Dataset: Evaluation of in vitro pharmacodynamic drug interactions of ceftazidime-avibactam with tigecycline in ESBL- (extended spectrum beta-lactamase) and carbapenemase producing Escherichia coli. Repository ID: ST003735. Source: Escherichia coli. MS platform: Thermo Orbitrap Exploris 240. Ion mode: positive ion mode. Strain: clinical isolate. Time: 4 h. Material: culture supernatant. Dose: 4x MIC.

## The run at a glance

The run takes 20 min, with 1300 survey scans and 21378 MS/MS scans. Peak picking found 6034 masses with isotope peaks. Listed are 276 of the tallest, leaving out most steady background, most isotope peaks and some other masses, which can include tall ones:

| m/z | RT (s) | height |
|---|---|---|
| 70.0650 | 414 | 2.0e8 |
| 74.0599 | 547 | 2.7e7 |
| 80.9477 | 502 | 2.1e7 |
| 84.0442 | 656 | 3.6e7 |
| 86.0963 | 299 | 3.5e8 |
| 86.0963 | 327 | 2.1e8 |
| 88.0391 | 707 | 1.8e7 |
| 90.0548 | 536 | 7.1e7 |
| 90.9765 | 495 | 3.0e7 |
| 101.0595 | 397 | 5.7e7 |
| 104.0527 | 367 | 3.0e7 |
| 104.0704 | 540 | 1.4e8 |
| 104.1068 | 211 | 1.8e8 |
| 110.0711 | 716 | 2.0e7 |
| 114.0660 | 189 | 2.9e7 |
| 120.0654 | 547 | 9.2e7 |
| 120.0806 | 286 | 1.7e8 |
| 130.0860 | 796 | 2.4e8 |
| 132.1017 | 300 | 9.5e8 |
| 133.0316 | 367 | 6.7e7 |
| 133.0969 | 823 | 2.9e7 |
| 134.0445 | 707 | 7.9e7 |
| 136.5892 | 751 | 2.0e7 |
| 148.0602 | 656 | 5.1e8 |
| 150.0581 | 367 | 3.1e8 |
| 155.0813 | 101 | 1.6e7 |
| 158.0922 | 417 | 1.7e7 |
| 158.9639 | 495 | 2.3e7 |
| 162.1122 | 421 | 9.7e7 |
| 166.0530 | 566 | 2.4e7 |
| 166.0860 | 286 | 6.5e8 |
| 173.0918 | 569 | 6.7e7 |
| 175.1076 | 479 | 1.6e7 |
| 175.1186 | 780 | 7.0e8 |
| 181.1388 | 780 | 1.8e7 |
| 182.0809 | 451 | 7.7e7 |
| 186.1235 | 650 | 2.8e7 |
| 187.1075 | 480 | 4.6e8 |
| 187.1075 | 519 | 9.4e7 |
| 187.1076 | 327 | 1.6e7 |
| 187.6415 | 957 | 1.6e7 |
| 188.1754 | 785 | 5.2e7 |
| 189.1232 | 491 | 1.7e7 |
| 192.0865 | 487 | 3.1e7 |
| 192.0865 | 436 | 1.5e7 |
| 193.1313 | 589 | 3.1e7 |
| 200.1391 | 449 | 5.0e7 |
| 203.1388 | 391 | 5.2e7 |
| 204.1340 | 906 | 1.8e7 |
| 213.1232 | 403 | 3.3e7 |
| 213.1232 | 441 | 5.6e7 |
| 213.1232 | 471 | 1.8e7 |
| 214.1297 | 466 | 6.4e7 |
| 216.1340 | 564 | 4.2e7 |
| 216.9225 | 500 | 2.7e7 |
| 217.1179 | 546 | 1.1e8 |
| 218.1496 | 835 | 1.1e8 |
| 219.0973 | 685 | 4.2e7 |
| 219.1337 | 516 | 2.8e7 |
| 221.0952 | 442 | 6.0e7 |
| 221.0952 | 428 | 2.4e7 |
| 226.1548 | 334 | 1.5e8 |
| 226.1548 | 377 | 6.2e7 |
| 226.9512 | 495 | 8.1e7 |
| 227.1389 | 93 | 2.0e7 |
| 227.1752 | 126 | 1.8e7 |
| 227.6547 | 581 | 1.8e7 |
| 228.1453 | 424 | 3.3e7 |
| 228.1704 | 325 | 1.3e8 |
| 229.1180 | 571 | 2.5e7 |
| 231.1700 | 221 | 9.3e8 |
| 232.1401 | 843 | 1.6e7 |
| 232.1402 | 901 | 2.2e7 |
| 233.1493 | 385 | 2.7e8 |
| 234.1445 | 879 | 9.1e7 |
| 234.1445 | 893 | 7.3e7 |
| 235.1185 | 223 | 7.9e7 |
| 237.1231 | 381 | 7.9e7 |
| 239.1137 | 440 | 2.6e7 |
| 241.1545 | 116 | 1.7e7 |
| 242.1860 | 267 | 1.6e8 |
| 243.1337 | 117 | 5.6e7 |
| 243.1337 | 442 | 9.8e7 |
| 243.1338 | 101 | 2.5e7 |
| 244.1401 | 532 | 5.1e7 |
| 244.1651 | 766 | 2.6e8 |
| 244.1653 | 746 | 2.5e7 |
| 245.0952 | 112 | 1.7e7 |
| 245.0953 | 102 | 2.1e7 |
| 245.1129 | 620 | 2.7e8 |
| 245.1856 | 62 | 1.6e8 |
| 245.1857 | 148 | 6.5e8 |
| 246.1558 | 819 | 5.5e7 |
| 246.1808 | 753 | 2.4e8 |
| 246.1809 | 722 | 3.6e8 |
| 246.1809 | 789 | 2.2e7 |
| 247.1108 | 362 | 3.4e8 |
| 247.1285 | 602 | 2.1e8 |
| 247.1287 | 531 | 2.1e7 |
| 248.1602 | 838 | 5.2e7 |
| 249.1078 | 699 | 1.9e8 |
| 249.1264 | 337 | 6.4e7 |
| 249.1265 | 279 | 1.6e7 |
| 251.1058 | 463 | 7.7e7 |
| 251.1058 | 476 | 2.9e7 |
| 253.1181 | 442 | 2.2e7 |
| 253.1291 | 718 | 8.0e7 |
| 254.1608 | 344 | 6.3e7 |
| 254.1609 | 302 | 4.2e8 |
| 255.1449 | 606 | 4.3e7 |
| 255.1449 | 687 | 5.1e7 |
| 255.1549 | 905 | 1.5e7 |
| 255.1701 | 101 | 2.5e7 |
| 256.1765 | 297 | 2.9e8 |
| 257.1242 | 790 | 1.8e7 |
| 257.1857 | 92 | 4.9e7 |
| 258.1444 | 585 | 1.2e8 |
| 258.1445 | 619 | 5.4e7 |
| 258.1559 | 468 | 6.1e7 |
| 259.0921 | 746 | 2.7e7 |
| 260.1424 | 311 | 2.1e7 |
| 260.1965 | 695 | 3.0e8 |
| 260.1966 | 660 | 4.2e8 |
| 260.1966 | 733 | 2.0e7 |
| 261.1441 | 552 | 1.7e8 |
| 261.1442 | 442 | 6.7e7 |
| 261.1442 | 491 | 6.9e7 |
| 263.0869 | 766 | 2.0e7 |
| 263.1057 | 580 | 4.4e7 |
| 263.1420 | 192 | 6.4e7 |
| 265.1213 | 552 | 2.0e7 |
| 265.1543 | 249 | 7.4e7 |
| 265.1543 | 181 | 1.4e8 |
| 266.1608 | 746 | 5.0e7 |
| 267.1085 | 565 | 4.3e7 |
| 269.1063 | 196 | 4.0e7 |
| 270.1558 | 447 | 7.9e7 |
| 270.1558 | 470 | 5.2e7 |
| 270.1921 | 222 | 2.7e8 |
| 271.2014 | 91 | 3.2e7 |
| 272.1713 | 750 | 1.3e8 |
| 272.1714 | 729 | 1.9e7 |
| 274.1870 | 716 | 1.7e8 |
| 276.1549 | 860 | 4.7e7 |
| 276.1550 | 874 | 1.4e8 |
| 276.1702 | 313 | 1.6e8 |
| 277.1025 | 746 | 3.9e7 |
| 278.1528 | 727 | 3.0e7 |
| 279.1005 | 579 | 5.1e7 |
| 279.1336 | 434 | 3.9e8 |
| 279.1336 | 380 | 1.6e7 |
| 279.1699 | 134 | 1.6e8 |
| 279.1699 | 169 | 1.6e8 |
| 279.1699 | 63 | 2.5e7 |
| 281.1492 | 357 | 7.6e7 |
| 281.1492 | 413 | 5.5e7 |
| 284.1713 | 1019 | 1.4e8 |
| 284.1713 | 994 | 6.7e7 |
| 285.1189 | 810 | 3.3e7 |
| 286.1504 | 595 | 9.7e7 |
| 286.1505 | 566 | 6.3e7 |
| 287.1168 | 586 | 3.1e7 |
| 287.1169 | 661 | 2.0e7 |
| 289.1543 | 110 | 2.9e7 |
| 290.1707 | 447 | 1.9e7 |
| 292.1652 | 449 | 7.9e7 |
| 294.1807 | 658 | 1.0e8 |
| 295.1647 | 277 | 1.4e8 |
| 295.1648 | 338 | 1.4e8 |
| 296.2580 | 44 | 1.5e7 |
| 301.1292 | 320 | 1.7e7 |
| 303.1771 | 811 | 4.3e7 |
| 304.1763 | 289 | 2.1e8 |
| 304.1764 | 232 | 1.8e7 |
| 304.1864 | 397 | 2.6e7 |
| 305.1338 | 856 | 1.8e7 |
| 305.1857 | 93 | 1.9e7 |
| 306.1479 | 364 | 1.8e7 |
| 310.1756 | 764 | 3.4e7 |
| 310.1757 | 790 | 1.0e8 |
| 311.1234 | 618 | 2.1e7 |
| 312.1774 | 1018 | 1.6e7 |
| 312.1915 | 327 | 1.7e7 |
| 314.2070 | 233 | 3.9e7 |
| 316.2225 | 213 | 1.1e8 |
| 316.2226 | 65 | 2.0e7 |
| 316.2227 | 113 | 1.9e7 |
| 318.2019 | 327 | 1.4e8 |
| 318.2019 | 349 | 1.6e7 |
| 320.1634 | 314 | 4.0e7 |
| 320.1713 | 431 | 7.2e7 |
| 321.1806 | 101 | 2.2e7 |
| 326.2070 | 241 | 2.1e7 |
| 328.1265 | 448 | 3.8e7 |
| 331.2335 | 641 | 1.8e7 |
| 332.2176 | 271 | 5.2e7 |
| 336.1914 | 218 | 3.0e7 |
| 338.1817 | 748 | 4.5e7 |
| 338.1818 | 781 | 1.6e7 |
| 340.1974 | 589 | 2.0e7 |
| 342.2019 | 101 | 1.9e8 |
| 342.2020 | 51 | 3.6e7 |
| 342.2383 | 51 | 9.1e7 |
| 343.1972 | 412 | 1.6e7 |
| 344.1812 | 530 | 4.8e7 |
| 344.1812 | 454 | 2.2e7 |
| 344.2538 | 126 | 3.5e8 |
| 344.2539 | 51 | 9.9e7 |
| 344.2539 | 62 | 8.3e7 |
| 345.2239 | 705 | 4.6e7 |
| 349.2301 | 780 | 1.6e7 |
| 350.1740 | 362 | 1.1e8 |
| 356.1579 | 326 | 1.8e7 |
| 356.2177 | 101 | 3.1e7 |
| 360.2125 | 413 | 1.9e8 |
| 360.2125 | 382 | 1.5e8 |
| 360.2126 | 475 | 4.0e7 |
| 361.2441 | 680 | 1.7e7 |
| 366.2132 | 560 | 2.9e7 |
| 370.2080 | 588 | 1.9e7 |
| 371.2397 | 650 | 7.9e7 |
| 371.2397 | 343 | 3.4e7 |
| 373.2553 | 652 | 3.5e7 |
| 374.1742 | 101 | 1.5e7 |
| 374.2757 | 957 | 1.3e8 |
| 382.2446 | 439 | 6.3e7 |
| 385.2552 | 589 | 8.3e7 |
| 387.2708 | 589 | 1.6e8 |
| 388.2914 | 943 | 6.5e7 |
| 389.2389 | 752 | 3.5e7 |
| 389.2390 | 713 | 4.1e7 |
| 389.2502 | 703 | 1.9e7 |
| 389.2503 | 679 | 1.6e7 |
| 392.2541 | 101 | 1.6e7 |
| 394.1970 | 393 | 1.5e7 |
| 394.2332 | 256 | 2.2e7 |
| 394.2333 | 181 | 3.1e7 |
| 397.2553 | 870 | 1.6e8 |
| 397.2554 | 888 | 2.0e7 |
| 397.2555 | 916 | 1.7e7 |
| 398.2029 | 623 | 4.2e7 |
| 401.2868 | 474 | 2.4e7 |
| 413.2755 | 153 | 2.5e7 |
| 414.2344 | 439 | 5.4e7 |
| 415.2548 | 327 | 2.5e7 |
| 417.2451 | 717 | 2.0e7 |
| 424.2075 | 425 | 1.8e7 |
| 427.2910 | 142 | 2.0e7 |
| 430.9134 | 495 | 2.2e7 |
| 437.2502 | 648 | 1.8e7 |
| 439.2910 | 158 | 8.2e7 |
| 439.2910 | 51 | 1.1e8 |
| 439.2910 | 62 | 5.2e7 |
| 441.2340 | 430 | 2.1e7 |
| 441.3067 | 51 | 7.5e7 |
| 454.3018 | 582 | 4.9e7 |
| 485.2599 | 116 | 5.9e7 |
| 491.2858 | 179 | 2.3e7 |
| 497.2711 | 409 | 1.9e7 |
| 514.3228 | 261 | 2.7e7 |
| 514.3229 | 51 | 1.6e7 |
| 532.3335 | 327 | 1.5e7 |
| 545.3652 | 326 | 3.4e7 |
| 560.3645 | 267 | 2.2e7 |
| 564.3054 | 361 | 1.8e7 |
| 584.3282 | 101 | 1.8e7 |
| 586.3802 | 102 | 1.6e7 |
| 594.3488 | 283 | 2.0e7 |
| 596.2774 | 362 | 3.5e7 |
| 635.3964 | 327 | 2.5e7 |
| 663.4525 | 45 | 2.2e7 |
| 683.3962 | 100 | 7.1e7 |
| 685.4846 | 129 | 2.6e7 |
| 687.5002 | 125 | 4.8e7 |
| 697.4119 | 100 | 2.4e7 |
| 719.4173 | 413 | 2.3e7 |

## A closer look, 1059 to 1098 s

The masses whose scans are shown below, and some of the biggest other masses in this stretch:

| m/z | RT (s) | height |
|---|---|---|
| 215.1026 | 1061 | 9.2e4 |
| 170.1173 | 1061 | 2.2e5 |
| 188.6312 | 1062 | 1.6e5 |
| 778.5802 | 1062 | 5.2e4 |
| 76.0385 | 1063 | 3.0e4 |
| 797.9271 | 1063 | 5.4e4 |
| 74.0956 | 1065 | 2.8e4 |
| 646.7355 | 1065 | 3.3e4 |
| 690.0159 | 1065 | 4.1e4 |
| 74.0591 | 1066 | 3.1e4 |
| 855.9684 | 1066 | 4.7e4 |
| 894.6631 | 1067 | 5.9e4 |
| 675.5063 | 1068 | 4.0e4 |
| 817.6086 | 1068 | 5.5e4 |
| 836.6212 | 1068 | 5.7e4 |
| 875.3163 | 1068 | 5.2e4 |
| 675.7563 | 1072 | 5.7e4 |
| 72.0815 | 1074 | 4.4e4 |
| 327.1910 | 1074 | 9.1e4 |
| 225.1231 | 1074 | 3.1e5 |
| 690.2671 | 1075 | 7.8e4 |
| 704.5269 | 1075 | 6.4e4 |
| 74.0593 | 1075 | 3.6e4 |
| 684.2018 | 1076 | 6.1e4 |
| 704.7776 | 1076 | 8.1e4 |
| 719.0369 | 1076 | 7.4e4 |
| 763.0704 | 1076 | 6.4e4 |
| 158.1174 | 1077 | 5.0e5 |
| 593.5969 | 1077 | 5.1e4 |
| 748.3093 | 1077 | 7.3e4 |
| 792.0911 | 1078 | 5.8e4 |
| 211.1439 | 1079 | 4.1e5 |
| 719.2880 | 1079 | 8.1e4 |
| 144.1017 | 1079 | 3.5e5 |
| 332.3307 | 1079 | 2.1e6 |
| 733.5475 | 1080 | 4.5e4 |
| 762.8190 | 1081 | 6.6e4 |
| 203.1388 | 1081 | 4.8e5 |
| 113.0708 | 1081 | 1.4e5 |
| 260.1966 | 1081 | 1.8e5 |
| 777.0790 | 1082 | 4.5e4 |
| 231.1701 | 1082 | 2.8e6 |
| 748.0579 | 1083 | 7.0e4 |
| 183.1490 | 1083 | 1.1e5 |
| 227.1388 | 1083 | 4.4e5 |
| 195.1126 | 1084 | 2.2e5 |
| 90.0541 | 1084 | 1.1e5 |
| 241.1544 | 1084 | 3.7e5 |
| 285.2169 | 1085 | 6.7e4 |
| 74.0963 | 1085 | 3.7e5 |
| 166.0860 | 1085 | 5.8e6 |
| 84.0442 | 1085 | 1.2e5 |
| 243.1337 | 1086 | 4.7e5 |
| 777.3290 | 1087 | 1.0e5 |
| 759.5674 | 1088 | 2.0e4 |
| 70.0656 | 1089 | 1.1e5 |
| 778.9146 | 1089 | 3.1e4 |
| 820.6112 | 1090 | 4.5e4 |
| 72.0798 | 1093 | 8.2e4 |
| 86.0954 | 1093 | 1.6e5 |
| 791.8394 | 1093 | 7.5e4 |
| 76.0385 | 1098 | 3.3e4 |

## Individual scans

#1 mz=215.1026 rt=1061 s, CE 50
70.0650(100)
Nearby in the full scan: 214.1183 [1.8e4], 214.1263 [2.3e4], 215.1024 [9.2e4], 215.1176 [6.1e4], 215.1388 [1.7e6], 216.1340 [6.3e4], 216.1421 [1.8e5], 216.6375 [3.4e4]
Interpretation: C9H15N2O4+; most likely C9H14N2O4 as [M+H]+. No structure assigned. (p = 0.88) The spectrum may be mixed.

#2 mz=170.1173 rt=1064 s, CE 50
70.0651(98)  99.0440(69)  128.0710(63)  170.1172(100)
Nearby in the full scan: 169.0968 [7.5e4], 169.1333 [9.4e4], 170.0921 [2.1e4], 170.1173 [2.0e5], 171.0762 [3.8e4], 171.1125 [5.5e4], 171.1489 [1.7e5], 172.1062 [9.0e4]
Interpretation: Assigned ions: 99.0440 C5H7O2+, 70.0651 C4H8N+. Composition C9H16NO2+; not identified further. (p = 1.00)

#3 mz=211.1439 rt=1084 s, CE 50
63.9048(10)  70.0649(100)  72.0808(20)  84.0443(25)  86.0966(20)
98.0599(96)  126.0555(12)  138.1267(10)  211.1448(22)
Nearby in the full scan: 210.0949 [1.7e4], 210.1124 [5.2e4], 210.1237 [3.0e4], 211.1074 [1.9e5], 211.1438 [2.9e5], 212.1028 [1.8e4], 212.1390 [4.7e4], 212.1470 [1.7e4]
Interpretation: Composition C11H19N2O2+; not identified further. (p = 1.00)

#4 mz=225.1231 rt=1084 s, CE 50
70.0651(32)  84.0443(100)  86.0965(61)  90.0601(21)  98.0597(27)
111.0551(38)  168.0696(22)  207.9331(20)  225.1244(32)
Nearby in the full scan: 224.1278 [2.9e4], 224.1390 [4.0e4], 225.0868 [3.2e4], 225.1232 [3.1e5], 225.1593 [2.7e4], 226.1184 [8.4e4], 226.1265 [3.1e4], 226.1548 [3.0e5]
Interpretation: Assigned product ions: 86.0965 C5H12N+, 84.0443 C4H6NO+. Composition C11H17N2O3+; not identified further. (p = 1.00).
Chance of each structure: CC(C)CC1NC(=O)C2CC(=O)CN2C1=O as [M+H]+ (in silico) 0.04 | CC(C)CC1NC(=O)C(CCC(=O)O)NC1=O as [M+H-H2O]+ 0.03 | Pyroglutamylleucine, CC(C)CC(NC(=O)C1CCC(=O)N1)C(=O)O as [M+H-H2O]+ 0.03 | something else 0.90

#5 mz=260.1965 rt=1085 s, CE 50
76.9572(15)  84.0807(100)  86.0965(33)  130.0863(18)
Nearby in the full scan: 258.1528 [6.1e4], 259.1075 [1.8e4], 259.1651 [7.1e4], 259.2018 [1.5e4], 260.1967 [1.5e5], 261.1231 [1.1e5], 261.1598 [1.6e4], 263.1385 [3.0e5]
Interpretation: Assigned product ions: 130.0863 C6H12NO2+, 86.0965 C5H12N+, 84.0807 C5H10N+. C12H26N3O3+; most likely C12H25N3O3 as [M+H]+. No structure assigned. (p = 0.97).
Chance of each structure for C12H25N3O3 [M+H]+: leucyllysine, CC(C)CC(N)C(=O)NC(CCCCN)C(=O)O 0.10 | 2-amino-6-[(2-amino-4-methylpentanoyl)amino]hexanoic acid, CC(C)CC(N)C(=O)NCCCCC(N)C(=O)O 0.05 | something else 0.85

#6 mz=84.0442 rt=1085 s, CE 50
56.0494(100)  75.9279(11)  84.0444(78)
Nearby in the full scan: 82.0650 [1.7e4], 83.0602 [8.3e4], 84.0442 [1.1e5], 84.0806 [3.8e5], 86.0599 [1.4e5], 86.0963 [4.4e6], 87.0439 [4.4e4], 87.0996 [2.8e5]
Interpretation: Composition C4H6NO+; not identified further. May be an in-source fragment. (p = 0.97)

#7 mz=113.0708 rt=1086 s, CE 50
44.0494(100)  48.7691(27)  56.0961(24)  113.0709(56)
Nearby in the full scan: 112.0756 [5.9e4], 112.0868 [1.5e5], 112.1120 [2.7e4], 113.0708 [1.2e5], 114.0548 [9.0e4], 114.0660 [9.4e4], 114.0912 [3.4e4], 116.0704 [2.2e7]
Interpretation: C5H9N2O+; most likely C5H8N2O as [M+H]+. No structure assigned. A better scan would help confirm this. (p = 0.80).
Chance of each structure for C5H8N2O [M+H]+: 2,4-dimethyl-1,2-dihydroimidazol-5-one, CC1=NC(C)NC1=O 0.21 | 1,2-dimethylimidazol-4-ol, Cc1nc(O)cn1C 0.06 | something else 0.73

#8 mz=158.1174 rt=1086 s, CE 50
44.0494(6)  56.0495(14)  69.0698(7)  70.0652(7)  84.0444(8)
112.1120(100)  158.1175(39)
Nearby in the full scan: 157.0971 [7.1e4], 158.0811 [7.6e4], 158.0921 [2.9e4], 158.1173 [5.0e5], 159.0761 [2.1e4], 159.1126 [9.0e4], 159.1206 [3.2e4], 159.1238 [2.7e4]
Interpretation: C8H16NO2+; most likely C8H15NO2 as [M+H]+. No structure assigned. (p = 0.85).
Chance of each structure for C8H15NO2 [M+H]+: 2-(ethenylamino)-4-methylpentanoic acid, C=CNC(CC(C)C)C(=O)O 0.19 | 2-methyl-4-(2-methylpropyl)-1,3-oxazolidin-5-one, CC(C)CC1NC(C)OC1=O 0.09 | 2-(pentylideneamino)propanoic acid, CCCCC=NC(C)C(=O)O 0.06 | C=CNC(C(=O)O)C(C)CC (in silico) 0.05 | something else 0.61

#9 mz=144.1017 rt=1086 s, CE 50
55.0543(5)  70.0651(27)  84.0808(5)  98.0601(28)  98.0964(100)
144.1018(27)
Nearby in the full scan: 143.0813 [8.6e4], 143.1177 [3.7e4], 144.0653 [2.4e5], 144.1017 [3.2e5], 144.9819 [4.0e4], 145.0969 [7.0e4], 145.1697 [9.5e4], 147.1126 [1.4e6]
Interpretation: Assigned ions: 98.0964 C6H12N+, 98.0601 C5H8NO+, 70.0651 C4H8N+. Composition C7H14NO2+; not identified further. (p = 1.00)

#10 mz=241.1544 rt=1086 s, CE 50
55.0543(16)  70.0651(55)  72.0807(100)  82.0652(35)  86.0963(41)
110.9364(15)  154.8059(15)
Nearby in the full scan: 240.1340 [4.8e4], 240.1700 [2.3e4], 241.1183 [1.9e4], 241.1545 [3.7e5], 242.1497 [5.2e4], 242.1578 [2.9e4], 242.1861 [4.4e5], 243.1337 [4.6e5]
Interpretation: Fragment formulas: 72.0807 C4H10N+, 70.0651 C4H8N+. Composition C12H21N2O3+; not identified further. (p = 1.00)

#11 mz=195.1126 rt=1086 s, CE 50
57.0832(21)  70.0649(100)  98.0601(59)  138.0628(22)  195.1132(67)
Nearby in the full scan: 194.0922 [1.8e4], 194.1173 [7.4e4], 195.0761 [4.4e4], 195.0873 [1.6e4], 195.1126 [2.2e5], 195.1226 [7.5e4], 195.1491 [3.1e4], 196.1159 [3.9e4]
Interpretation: Composition C10H15N2O2+; not identified further. (p = 0.99)

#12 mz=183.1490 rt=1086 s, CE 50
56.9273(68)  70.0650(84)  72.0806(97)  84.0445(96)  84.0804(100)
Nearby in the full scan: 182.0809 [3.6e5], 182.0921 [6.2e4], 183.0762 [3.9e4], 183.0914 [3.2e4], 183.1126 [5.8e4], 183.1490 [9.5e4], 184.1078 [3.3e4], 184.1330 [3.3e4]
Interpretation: C10H19N2O+; most likely C10H18N2O as [M+H]+. No structure assigned. (p = 0.91)

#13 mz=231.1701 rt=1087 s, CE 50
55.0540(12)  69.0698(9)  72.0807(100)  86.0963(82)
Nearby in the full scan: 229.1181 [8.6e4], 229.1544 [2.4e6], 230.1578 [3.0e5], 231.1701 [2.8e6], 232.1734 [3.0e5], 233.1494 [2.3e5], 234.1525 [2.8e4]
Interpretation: Marker ions: 86.0963 leucine/isoleucine immonium, 72.0807 valine immonium. [M+H]+ of ValylIsoleucine (C11H22N2O3); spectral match. CCC(C)C(NC(=O)C(N)C(C)C)C(=O)O A positional isomer or stereoisomer could give the same spectrum.

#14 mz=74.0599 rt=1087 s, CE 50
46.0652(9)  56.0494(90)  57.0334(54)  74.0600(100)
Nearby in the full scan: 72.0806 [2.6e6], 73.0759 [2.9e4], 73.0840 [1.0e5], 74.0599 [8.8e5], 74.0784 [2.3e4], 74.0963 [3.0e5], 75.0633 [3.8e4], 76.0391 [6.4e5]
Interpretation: Fragment formulas: 57.0334 C3H5O+, 56.0494 C3H6N+, 46.0652 C2H8N+. C3H8NO+; most likely C3H7NO as [M+H]+. No structure assigned. (p = 0.89).
Chance of each structure for C3H7NO [M+H]+: Aminoacetone, CC(=O)CN 0.39 | Propanamide, CCC(N)=O 0.09 | 2-aminoprop-2-en-1-ol, C=C(N)CO 0.03 | something else 0.49

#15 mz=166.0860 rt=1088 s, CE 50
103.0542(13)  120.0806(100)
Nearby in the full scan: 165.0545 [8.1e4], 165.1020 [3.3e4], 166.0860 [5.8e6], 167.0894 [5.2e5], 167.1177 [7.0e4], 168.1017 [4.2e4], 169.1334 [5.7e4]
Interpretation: The precursor loses CH2O2 (formic acid (or H2O + CO)) to 120.0806. Marker ions: 120.0806 phenylalanine immonium. Level 2: Phenylalanine | C9H11NO2 | [M+H]+ | NC(Cc1ccccc1)C(=O)O

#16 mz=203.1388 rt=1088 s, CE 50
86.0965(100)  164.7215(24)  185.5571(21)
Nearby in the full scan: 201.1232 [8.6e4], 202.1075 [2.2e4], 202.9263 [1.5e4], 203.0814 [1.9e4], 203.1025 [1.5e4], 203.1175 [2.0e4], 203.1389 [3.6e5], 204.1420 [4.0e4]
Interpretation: C9H19N2O3+; most likely C9H18N2O3 as [M+H]+. No structure assigned. (p = 0.71). Class: Carboxylic acids and derivatives. A better scan would help confirm this.
Chance of each structure for C9H18N2O3 [M+H]+: Ala-Leu, CC(C)CC(NC(=O)C(C)N)C(=O)O 0.33 | Ala-Ile, CCC(C)C(NC(=O)C(C)N)C(=O)O 0.05 | Leu-ala, CC(C)CC(N)C(=O)NC(C)C(=O)O 0.04 | something else 0.58

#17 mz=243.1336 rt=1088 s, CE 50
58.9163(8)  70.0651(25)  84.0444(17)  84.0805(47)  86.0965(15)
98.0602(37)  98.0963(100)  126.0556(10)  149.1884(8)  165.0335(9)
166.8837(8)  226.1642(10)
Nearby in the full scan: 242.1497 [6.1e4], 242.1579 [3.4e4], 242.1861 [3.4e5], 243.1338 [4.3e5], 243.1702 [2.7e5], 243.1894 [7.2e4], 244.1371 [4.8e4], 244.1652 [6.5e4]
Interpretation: Composition C11H19N2O4+; not identified further. (p = 0.99)

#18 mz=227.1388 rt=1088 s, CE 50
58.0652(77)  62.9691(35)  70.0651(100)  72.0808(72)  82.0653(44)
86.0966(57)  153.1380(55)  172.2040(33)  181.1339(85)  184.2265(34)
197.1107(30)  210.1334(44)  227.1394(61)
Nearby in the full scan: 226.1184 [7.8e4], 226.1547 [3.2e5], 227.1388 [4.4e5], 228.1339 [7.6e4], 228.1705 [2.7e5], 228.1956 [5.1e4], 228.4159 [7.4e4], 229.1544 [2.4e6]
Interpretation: C11H19N2O3+; most likely C11H18N2O3 as [M+H]+. No structure assigned. (p = 0.94).
Chance of each structure for C11H18N2O3 [M+H]+: cyclo(L-Leu-L-4-Hyp), CC(C)CC1NC(=O)C2CC(O)CN2C1=O 0.12 | CC(C)CC1NC(=O)C2C(O)CCN2C1=O 0.10 | CCC(C)C1NC(=O)C2C(O)CCN2C1=O 0.07 | CCC(C)C1NC(=O)C2CCC(O)N2C1=O 0.04 | Staphyloamide A, CCC(C)C1NC(=O)C2(O)CCCN2C1=O 0.04 | something else 0.63

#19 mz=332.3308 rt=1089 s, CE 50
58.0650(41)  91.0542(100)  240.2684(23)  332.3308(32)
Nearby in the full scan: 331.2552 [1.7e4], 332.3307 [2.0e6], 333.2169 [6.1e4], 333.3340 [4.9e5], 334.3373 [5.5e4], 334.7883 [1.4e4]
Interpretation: [M]+ of C23H42N: Benzyl-dimethyl-tetradecylammonium, CCCCCCCCCCCCCC[N+](C)(C)Cc1ccccc1, or an isomer much like it. (p = 0.97)

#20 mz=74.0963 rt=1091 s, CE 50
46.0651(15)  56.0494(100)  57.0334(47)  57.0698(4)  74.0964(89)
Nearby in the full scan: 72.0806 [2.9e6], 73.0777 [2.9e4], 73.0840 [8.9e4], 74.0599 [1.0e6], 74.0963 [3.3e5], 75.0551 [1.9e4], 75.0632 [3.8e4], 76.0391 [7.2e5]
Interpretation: C4H12N+; most likely C4H11N as [M+H]+. No structure assigned. The spectrum may be mixed.

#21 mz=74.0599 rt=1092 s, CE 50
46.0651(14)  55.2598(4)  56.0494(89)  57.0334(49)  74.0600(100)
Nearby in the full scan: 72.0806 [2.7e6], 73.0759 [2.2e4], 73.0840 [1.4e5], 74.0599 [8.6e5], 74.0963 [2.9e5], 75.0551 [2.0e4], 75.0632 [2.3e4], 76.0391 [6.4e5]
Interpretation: C3H8NO+; most likely C3H7NO as [M+H]+. No structure assigned. (p = 0.89).
Chance of each structure for C3H7NO [M+H]+: Aminoacetone, CC(=O)CN 0.39 | Propanamide, CCC(N)=O 0.09 | 2-aminoprop-2-en-1-ol, C=C(N)CO 0.03 | something else 0.49

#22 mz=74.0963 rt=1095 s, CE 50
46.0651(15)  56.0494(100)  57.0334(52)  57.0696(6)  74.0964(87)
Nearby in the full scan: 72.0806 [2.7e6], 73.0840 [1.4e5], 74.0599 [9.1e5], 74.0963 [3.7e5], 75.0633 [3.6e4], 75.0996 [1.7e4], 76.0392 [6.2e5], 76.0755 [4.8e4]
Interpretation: Fragment formulas: 57.0696 C4H9+, 46.0651 C2H8N+. C4H12N+; most likely C4H11N as [M+H]+. No structure assigned. The spectrum may be mixed.

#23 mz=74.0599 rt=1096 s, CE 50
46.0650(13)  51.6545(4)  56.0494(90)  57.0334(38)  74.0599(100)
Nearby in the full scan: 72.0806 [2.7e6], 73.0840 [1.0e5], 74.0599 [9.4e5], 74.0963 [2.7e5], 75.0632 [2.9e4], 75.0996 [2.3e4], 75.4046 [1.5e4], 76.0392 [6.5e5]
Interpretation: C3H8NO+; most likely C3H7NO as [M+H]+. No structure assigned. (p = 0.89).
Chance of each structure for C3H7NO [M+H]+: Aminoacetone, CC(=O)CN 0.39 | Propanamide, CCC(N)=O 0.09 | 2-aminoprop-2-en-1-ol, C=C(N)CO 0.03 | something else 0.49

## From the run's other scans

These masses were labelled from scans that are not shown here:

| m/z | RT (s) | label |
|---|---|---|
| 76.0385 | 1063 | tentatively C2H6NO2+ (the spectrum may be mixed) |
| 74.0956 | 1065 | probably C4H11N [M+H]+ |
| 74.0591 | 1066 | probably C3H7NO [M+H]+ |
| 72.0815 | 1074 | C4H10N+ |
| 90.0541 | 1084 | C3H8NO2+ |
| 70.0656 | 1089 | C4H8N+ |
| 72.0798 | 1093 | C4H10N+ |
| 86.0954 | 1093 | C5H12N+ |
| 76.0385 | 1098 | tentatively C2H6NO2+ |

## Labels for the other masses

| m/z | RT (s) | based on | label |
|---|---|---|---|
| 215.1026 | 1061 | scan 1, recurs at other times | probably C9H14N2O4 [M+H]+ (the spectrum may be mixed) (perhaps background, or a peak's tail) |
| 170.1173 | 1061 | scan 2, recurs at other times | C9H16NO2+ (perhaps background, or a peak's tail) |
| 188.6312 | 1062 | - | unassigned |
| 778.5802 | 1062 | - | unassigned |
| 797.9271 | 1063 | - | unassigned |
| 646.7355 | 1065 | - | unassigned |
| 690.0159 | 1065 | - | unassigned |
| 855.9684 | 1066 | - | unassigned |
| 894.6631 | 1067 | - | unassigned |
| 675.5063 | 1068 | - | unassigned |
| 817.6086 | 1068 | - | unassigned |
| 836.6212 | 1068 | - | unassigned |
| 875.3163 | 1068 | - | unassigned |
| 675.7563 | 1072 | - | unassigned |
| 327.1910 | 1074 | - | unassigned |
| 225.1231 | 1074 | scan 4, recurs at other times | C11H17N2O3+ (perhaps background, or a peak's tail) |
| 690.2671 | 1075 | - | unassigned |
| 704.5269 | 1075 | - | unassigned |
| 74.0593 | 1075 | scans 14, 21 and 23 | probably C3H7NO [M+H]+ |
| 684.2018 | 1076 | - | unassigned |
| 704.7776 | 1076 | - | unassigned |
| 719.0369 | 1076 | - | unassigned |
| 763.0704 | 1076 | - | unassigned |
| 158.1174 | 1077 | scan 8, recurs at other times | probably C8H15NO2 [M+H]+ (perhaps background, or a peak's tail) |
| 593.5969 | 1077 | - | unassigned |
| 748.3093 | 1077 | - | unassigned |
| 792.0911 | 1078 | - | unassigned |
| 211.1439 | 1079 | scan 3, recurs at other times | C11H19N2O2+ (perhaps background, or a peak's tail) |
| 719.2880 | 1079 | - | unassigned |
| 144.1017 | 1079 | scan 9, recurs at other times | C7H14NO2+ (perhaps background, or a peak's tail) |
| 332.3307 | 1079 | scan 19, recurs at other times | Benzyl-dimethyl-tetradecylammonium or an isomer, C23H42N [M]+, usually a lab contaminant (perhaps background, or a peak's tail) |
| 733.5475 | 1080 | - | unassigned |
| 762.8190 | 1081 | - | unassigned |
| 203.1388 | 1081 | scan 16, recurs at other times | probably C9H18N2O3 [M+H]+ (perhaps background, or a peak's tail) |
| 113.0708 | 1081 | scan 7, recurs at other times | probably C5H8N2O [M+H]+ (perhaps background, or a peak's tail) |
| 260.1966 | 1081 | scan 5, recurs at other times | probably C12H25N3O3 [M+H]+ (perhaps background, or a peak's tail) |
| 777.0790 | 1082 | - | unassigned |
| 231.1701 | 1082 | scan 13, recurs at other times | putatively ValylIsoleucine or an isomer, C11H22N2O3 [M+H]+ (perhaps background, or a peak's tail) |
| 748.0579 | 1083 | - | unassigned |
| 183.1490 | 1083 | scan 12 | probably C10H18N2O [M+H]+ |
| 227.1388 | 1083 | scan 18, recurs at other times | probably C11H18N2O3 [M+H]+ (perhaps background, or a peak's tail) |
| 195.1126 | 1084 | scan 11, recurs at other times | C10H15N2O2+ (perhaps background, or a peak's tail) |
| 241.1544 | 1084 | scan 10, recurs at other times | C12H21N2O3+ (perhaps background, or a peak's tail) |
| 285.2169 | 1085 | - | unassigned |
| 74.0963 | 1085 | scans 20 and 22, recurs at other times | probably C4H11N [M+H]+ (the spectrum may be mixed) (perhaps background, or a peak's tail) |
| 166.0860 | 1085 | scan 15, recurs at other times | putatively Phenylalanine, C9H11NO2 [M+H]+ (perhaps background, or a peak's tail) |
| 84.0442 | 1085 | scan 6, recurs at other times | C4H6NO+ (perhaps background, or a peak's tail) |
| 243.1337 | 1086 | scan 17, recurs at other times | C11H19N2O4+ (perhaps background, or a peak's tail) |
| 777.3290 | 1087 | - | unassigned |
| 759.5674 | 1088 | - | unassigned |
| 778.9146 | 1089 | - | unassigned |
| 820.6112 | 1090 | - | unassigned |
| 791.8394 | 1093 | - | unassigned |